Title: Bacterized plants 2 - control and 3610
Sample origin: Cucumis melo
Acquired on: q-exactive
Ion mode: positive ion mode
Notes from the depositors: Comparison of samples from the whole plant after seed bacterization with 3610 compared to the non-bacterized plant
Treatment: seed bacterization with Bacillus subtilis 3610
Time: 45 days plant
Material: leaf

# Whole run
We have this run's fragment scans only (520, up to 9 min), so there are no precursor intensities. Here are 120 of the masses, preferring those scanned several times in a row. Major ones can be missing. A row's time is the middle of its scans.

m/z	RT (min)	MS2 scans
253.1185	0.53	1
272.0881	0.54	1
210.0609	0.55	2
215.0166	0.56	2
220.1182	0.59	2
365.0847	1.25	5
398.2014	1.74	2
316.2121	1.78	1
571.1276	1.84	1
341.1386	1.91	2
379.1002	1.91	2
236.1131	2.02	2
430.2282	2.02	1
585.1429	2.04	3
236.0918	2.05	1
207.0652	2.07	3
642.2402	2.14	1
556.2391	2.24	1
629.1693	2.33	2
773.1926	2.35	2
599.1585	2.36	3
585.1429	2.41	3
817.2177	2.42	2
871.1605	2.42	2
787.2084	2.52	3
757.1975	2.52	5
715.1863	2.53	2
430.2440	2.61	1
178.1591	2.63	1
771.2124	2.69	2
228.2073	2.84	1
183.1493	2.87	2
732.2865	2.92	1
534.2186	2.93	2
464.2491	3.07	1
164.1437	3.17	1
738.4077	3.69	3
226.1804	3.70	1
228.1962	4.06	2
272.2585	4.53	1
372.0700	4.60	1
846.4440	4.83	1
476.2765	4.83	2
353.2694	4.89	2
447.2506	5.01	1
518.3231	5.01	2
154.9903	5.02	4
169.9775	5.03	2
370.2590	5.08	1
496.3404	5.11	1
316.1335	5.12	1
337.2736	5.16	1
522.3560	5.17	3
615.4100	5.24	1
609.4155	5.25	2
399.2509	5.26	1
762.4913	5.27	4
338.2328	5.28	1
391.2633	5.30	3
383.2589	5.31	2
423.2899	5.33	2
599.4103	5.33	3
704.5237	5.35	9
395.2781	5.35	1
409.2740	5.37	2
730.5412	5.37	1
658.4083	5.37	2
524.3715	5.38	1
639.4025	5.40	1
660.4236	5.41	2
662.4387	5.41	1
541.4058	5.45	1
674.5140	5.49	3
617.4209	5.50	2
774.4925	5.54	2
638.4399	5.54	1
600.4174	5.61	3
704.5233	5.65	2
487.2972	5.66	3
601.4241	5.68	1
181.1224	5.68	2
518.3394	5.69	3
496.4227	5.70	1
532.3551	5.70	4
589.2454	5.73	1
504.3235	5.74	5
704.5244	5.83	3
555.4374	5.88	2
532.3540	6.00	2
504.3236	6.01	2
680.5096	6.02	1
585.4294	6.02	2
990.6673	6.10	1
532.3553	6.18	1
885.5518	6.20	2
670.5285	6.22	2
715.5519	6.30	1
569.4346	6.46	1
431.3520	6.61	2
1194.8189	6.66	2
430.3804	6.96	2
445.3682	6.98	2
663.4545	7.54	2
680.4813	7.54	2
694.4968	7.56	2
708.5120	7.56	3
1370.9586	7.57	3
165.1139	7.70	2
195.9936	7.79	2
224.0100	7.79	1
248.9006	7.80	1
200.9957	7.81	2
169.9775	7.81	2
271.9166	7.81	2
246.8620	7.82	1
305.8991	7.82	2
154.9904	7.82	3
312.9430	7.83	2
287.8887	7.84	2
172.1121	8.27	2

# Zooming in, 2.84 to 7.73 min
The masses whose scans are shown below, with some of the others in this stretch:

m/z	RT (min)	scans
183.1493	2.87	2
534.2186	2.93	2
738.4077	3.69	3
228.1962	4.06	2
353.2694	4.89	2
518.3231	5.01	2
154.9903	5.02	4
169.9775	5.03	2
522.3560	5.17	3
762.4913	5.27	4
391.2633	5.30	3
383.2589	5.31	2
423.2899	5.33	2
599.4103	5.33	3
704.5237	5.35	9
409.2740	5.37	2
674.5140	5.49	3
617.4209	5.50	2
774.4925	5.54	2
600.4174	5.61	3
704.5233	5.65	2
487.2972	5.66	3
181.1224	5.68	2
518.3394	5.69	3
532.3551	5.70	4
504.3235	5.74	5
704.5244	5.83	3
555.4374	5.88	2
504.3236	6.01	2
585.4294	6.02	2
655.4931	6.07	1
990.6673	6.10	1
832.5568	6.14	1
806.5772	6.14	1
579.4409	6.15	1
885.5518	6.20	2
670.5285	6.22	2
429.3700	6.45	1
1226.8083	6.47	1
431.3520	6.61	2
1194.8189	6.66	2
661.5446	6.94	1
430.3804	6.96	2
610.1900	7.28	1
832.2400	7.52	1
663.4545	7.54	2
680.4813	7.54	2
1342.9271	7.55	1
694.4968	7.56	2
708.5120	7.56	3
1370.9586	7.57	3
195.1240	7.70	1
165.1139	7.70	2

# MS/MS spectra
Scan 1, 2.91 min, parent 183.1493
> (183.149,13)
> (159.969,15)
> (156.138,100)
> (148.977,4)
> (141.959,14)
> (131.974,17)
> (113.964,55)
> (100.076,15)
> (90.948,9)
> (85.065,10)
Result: Ion C10H19N2O+, likely [M+H]+ of C10H18N2O; structure open. A better scan would help confirm this. Estimated probability 0.88.
Annotated peaks:
85.065: C5H9O+ loss of C5H10N2
100.076: C5H10NO+ loss of C5H9N
156.138: C9H18NO+ loss of HCN
183.149: C10H19N2O+ (precursor)

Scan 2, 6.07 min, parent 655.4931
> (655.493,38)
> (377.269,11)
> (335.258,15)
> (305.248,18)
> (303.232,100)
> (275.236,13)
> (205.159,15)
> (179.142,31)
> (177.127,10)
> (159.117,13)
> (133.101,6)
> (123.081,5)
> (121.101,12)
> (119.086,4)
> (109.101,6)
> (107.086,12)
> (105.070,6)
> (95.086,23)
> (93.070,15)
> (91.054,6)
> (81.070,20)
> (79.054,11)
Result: Fragments with one fitting formula: 159.117 C12H15+, 133.101 C10H13+, 123.081 C8H11O+, 121.101 C9H13+, 109.101 C8H13+, 107.086 C8H11+, 105.070 C8H9+, 95.086 C7H11+, 93.070 C7H9+, 91.054 C7H7+, 81.070 C6H9+, 79.054 C6H7+.

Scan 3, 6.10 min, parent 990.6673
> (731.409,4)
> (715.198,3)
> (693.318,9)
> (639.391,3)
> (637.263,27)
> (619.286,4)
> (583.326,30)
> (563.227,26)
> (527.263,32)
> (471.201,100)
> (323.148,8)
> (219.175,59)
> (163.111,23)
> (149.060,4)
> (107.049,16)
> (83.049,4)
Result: Fragments with one fitting formula: 163.111 C11H15O+, 107.049 C7H7O+.

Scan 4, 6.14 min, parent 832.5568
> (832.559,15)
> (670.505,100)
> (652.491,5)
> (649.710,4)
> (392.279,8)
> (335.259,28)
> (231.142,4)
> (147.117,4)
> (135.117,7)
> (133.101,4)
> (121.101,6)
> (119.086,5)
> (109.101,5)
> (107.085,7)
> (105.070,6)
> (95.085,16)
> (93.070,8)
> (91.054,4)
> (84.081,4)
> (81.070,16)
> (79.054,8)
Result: Precursor loses C6H10O5 to 670.505. Fragments with one fitting formula: 135.117 C10H15+, 121.101 C9H13+, 109.101 C8H13+, 107.085 C8H11+, 105.070 C8H9+, 95.085 C7H11+, 93.070 C7H9+, 81.070 C6H9+, 79.054 C6H7+.

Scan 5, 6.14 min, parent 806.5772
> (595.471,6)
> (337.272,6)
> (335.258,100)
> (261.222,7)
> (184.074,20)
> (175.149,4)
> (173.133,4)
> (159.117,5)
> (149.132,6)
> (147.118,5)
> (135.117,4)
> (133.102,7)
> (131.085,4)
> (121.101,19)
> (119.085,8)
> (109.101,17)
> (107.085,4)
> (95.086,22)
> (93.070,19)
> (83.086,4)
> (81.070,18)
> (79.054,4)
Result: Fragments with one fitting formula: 159.117 C12H15+, 121.101 C9H13+, 119.085 C9H11+, 109.101 C8H13+, 95.086 C7H11+, 93.070 C7H9+, 81.070 C6H9+.

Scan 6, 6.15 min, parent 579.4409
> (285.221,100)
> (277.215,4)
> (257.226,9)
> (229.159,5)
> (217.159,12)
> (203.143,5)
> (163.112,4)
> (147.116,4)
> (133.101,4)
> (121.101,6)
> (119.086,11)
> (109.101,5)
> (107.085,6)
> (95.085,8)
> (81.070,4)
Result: Best ion formula, uncertain: C38H59O4+. Estimated probability 0.54.
Annotated peaks:
81.070: C6H9+
95.085: C7H11+
107.085: C8H11+
109.101: C8H13+
119.086: C9H11+
121.101: C9H13+
133.101: C10H13+
147.116: C11H15+
163.112: C11H15O+
203.143: C14H19O+
217.159: C15H21O+
229.159: C16H21O+
257.226: C19H29+
285.221: C20H29O+

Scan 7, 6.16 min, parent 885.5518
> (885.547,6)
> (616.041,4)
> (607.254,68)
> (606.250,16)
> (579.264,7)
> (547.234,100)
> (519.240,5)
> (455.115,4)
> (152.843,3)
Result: [M+H]+ of C55H72N4O6; a weak lead is Pheophytin-b, C=Cc1c(C)c2cc3nc(c4c5[nH]c(cc6nc(cc1[nH]2)C(C=O)=C6CC)c(C)c5C(=O)C4C(=O)OC)C(CCC(=O)OCC=C(C)CCCC(C)CCCC(C)CCCC(C)C)C3C or something close to it. Estimated probability 0.66. Likely class: Tetrapyrroles and derivatives.
Annotated peaks:
519.240: C32H31N4O3+
547.234: C33H31N4O4+
607.254: C35H35N4O6+
885.547: C55H73N4O6+ (precursor)

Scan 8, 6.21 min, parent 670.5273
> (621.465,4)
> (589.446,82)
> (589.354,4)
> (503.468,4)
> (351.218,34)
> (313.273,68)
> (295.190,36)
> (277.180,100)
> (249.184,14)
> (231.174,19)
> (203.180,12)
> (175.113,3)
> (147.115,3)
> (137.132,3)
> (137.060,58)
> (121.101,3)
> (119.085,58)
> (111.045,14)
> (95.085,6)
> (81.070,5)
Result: Fragments with one fitting formula: 137.060 C8H9O2+, 119.085 C9H11+, 111.045 C6H7O2+, 95.085 C7H11+. Tentative formulas, best first: C38H72NO8+, score 0.18.

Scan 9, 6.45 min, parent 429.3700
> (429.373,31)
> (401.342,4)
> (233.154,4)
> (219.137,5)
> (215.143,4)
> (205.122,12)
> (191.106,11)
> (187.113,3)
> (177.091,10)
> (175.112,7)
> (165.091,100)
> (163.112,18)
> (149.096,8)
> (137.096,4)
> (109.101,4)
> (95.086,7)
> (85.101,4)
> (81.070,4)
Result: Fragments with one fitting formula: 165.091 C10H13O2+, 163.112 C11H15O+, 149.096 C10H13O+, 95.086 C7H11+. Tentative formulas, best first: C24H49N2O4+, score 0.26.

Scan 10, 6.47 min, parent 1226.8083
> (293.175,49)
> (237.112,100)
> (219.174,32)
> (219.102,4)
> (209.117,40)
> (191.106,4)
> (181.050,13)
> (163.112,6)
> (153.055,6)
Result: Fragments with one fitting formula: 163.112 C11H15O+, 153.055 C8H9O3+.

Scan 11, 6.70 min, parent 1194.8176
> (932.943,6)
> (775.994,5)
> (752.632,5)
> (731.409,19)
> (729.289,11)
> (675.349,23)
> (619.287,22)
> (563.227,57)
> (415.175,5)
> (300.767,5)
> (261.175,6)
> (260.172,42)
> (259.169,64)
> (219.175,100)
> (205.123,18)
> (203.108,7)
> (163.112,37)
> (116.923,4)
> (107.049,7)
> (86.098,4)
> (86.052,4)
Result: Fragments with one fitting formula: 163.112 C11H15O+, 107.049 C7H7O+.

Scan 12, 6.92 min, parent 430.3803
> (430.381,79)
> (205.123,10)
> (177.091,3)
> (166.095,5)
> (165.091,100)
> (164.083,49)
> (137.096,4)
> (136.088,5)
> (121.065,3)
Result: Fragments with one fitting formula: 165.091 C10H13O2+. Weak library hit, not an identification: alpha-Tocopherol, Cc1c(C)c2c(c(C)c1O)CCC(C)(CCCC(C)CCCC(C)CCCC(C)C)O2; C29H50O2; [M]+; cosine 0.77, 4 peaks.

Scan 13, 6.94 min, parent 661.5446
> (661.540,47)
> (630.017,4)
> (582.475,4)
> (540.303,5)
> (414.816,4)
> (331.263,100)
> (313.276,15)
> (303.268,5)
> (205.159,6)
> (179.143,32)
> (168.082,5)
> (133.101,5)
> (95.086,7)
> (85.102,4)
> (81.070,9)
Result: Fragments with one fitting formula: 95.086 C7H11+, 81.070 C6H9+.

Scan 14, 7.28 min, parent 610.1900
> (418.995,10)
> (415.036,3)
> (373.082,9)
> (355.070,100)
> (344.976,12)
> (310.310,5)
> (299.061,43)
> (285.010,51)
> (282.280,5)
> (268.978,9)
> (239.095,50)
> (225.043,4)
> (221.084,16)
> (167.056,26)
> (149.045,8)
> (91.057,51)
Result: Likely siloxane background ion. Estimated probability 0.95.

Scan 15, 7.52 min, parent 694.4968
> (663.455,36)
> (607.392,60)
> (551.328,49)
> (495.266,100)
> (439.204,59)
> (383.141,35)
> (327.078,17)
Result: Precursor loses CH5N to 663.455. Tentative formulas, best first: C43H69NO4P+, score 0.19.

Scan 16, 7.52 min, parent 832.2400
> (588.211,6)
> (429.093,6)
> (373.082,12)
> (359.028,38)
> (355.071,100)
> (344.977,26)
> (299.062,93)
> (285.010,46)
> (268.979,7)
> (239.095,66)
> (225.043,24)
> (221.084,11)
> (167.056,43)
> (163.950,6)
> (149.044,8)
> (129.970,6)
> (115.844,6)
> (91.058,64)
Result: Likely siloxane background ion. Estimated probability 0.95.

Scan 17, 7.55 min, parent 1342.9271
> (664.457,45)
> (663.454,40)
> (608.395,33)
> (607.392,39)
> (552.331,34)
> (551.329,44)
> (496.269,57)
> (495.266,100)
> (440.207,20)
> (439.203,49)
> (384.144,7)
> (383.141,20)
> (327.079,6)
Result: Best ion formula, uncertain: C84H130NO8P2+. This ion alone may not settle the call.

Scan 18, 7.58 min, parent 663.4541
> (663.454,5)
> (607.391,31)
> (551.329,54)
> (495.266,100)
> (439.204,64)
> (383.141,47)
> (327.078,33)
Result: Likely Tris(2,4-di-tert-butylphenyl)phosphate, CC(C)(C)c1ccc(OP(=O)(Oc2ccc(C(C)(C)C)cc2C(C)(C)C)Oc2ccc(C(C)(C)C)cc2C(C)(C)C)c(C(C)(C)C)c1 (C42H63O4P, [M+H]+). Estimated probability 0.77. Likely class: Organic phosphoric acids and derivatives.
Ranked candidates for C42H63O4P [M+H]+:
Tris(2,4-di-tert-butylphenyl)phosphate, CC(C)(C)c1ccc(OP(=O)(Oc2ccc(C(C)(C)C)cc2C(C)(C)C)Oc2ccc(C(C)(C)C)cc2C(C)(C)C)c(C(C)(C)C)c1 77%
tris(3,5-ditert-butylphenyl) phosphate, CC(C)(C)c1cc(OP(=O)(Oc2cc(C(C)(C)C)cc(C(C)(C)C)c2)Oc2cc(C(C)(C)C)cc(C(C)(C)C)c2)cc(C(C)(C)C)c1 4%
not listed 19%
Annotated peaks:
327.078: C18H16O4P+
383.141: C22H24O4P+
439.204: C26H32O4P+
495.266: C30H40O4P+
551.329: C34H48O4P+
607.391: C38H56O4P+ loss of C4H8
663.454: C42H64O4P+ (precursor)

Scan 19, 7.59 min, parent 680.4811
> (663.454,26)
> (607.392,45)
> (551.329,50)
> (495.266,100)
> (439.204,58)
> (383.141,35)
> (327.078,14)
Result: Appears at about the same time as scan 18, and together they fit one molecule, C42H63O4P, as [M+H]+ there and [M+NH4]+ here. Likely Tris(2,4-di-tert-butylphenyl)phosphate, CC(C)(C)c1ccc(OP(=O)(Oc2ccc(C(C)(C)C)cc2C(C)(C)C)Oc2ccc(C(C)(C)C)cc2C(C)(C)C)c(C(C)(C)C)c1 (C42H63O4P, [M+NH4]+). Estimated probability 0.84. Likely class: Organic phosphoric acids and derivatives.
Ranked candidates for C42H63O4P [M+NH4]+:
Tris(2,4-di-tert-butylphenyl)phosphate, CC(C)(C)c1ccc(OP(=O)(Oc2ccc(C(C)(C)C)cc2C(C)(C)C)Oc2ccc(C(C)(C)C)cc2C(C)(C)C)c(C(C)(C)C)c1 84%
not listed 16%
Annotated peaks:
327.078: C18H16O4P+
383.141: C22H24O4P+
439.204: C26H32O4P+
495.266: C30H40O4P+
551.329: C34H48O4P+
607.392: C38H56O4P+ loss of C4H11N
663.454: C42H64O4P+ loss of NH3

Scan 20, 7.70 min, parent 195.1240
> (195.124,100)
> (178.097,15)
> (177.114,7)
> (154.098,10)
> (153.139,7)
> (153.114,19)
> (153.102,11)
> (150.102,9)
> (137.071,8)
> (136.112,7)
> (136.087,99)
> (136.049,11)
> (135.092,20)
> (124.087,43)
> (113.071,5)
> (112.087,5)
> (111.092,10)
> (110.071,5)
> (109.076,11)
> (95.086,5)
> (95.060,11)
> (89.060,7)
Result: Best ion formula, uncertain: C9H15N4O+. This spectrum alone may not be enough to confirm it. Estimated probability 0.81.
Annotated peaks:
95.060: C5H7N2+
95.086: C7H11+
109.076: C6H9N2+ loss of C3H6N2O
110.071: C5H8N3+ loss of C4H7NO
111.092: C6H11N2+ loss of C3H4N2O
112.087: C5H10N3+ loss of C4H5NO
113.071: C5H9N2O+ loss of C4H6N2
124.087: C6H10N3+ loss of C3H5NO
135.092: C8H11N2+ loss of CH4N2O
136.087: C7H10N3+ loss of C2H5NO
137.071: C7H9N2O+ loss of C2H6N2
150.102: C8H12N3+ loss of CH3NO
153.102: C8H13N2O+ loss of CH2N2
153.114: C7H13N4+ loss of C2H2O
154.098: C7H12N3O+ loss of C2H3N
178.097: C9H12N3O+ loss of NH3
195.124: C9H15N4O+ (precursor)

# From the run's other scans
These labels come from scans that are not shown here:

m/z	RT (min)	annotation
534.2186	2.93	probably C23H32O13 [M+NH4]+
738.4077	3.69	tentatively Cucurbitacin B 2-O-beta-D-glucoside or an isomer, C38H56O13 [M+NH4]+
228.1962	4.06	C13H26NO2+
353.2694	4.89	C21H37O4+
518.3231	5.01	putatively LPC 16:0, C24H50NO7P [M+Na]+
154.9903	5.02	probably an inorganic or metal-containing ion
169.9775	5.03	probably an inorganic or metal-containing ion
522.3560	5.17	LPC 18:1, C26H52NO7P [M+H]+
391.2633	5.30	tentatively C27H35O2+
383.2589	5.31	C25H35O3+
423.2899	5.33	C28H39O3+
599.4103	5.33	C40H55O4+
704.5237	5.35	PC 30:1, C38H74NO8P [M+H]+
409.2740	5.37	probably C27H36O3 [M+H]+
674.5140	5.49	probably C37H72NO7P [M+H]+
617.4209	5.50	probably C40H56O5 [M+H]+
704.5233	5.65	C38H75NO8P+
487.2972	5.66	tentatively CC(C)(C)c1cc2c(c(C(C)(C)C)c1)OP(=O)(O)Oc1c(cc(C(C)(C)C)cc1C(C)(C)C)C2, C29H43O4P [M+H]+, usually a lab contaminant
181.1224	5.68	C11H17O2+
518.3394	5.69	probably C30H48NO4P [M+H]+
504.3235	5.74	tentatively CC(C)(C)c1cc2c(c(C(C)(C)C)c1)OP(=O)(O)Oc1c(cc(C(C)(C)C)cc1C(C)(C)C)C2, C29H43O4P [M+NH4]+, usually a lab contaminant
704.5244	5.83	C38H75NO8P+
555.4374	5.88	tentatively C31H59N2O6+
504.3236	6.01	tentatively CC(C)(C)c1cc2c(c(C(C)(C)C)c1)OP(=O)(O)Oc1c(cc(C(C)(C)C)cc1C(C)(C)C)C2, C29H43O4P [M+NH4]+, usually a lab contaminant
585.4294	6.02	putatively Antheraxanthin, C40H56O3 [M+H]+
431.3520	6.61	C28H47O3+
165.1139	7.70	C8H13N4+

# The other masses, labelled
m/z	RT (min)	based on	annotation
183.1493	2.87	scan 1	probably C10H18N2O [M+H]+
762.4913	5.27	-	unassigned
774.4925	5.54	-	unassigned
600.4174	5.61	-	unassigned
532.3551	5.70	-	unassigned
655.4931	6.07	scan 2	unassigned
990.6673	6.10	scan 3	unassigned
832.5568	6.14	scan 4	unassigned
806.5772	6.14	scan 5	unassigned
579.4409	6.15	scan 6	tentatively C38H59O4+
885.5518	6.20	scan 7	tentatively Pheophytin-b or an isomer, C55H72N4O6 [M+H]+
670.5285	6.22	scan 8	unassigned
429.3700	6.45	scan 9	unassigned
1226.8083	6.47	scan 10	unassigned
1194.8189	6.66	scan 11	unassigned
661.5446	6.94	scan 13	unassigned
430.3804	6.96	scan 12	unassigned
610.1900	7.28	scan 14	probably a siloxane background ion
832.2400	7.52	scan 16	probably a siloxane background ion
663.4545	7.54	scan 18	likely Tris(2,4-di-tert-butylphenyl)phosphate, C42H63O4P [M+H]+, usually a lab contaminant
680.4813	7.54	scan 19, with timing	probably [M+NH4]+ of the molecule that gives 663.4545 (likely Tris(2,4-di-tert-butylphenyl)phosphate), usually a lab contaminant
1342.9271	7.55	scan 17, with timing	probably [2M+NH4]+ of the molecule that gives 663.4545 (likely Tris(2,4-di-tert-butylphenyl)phosphate), usually a lab contaminant
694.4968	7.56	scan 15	unassigned
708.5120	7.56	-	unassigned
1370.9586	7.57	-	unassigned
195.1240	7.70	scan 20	tentatively C9H15N4O+

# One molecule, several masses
- At 7.54 min, 3 masses probably come from one molecule, likely Tris(2,4-di-tert-butylphenyl)phosphate (C42H63O4P), usually a lab contaminant: 663.4545 [M+H]+, 680.4813 [M+NH4]+ and 1342.9271 [2M+NH4]+.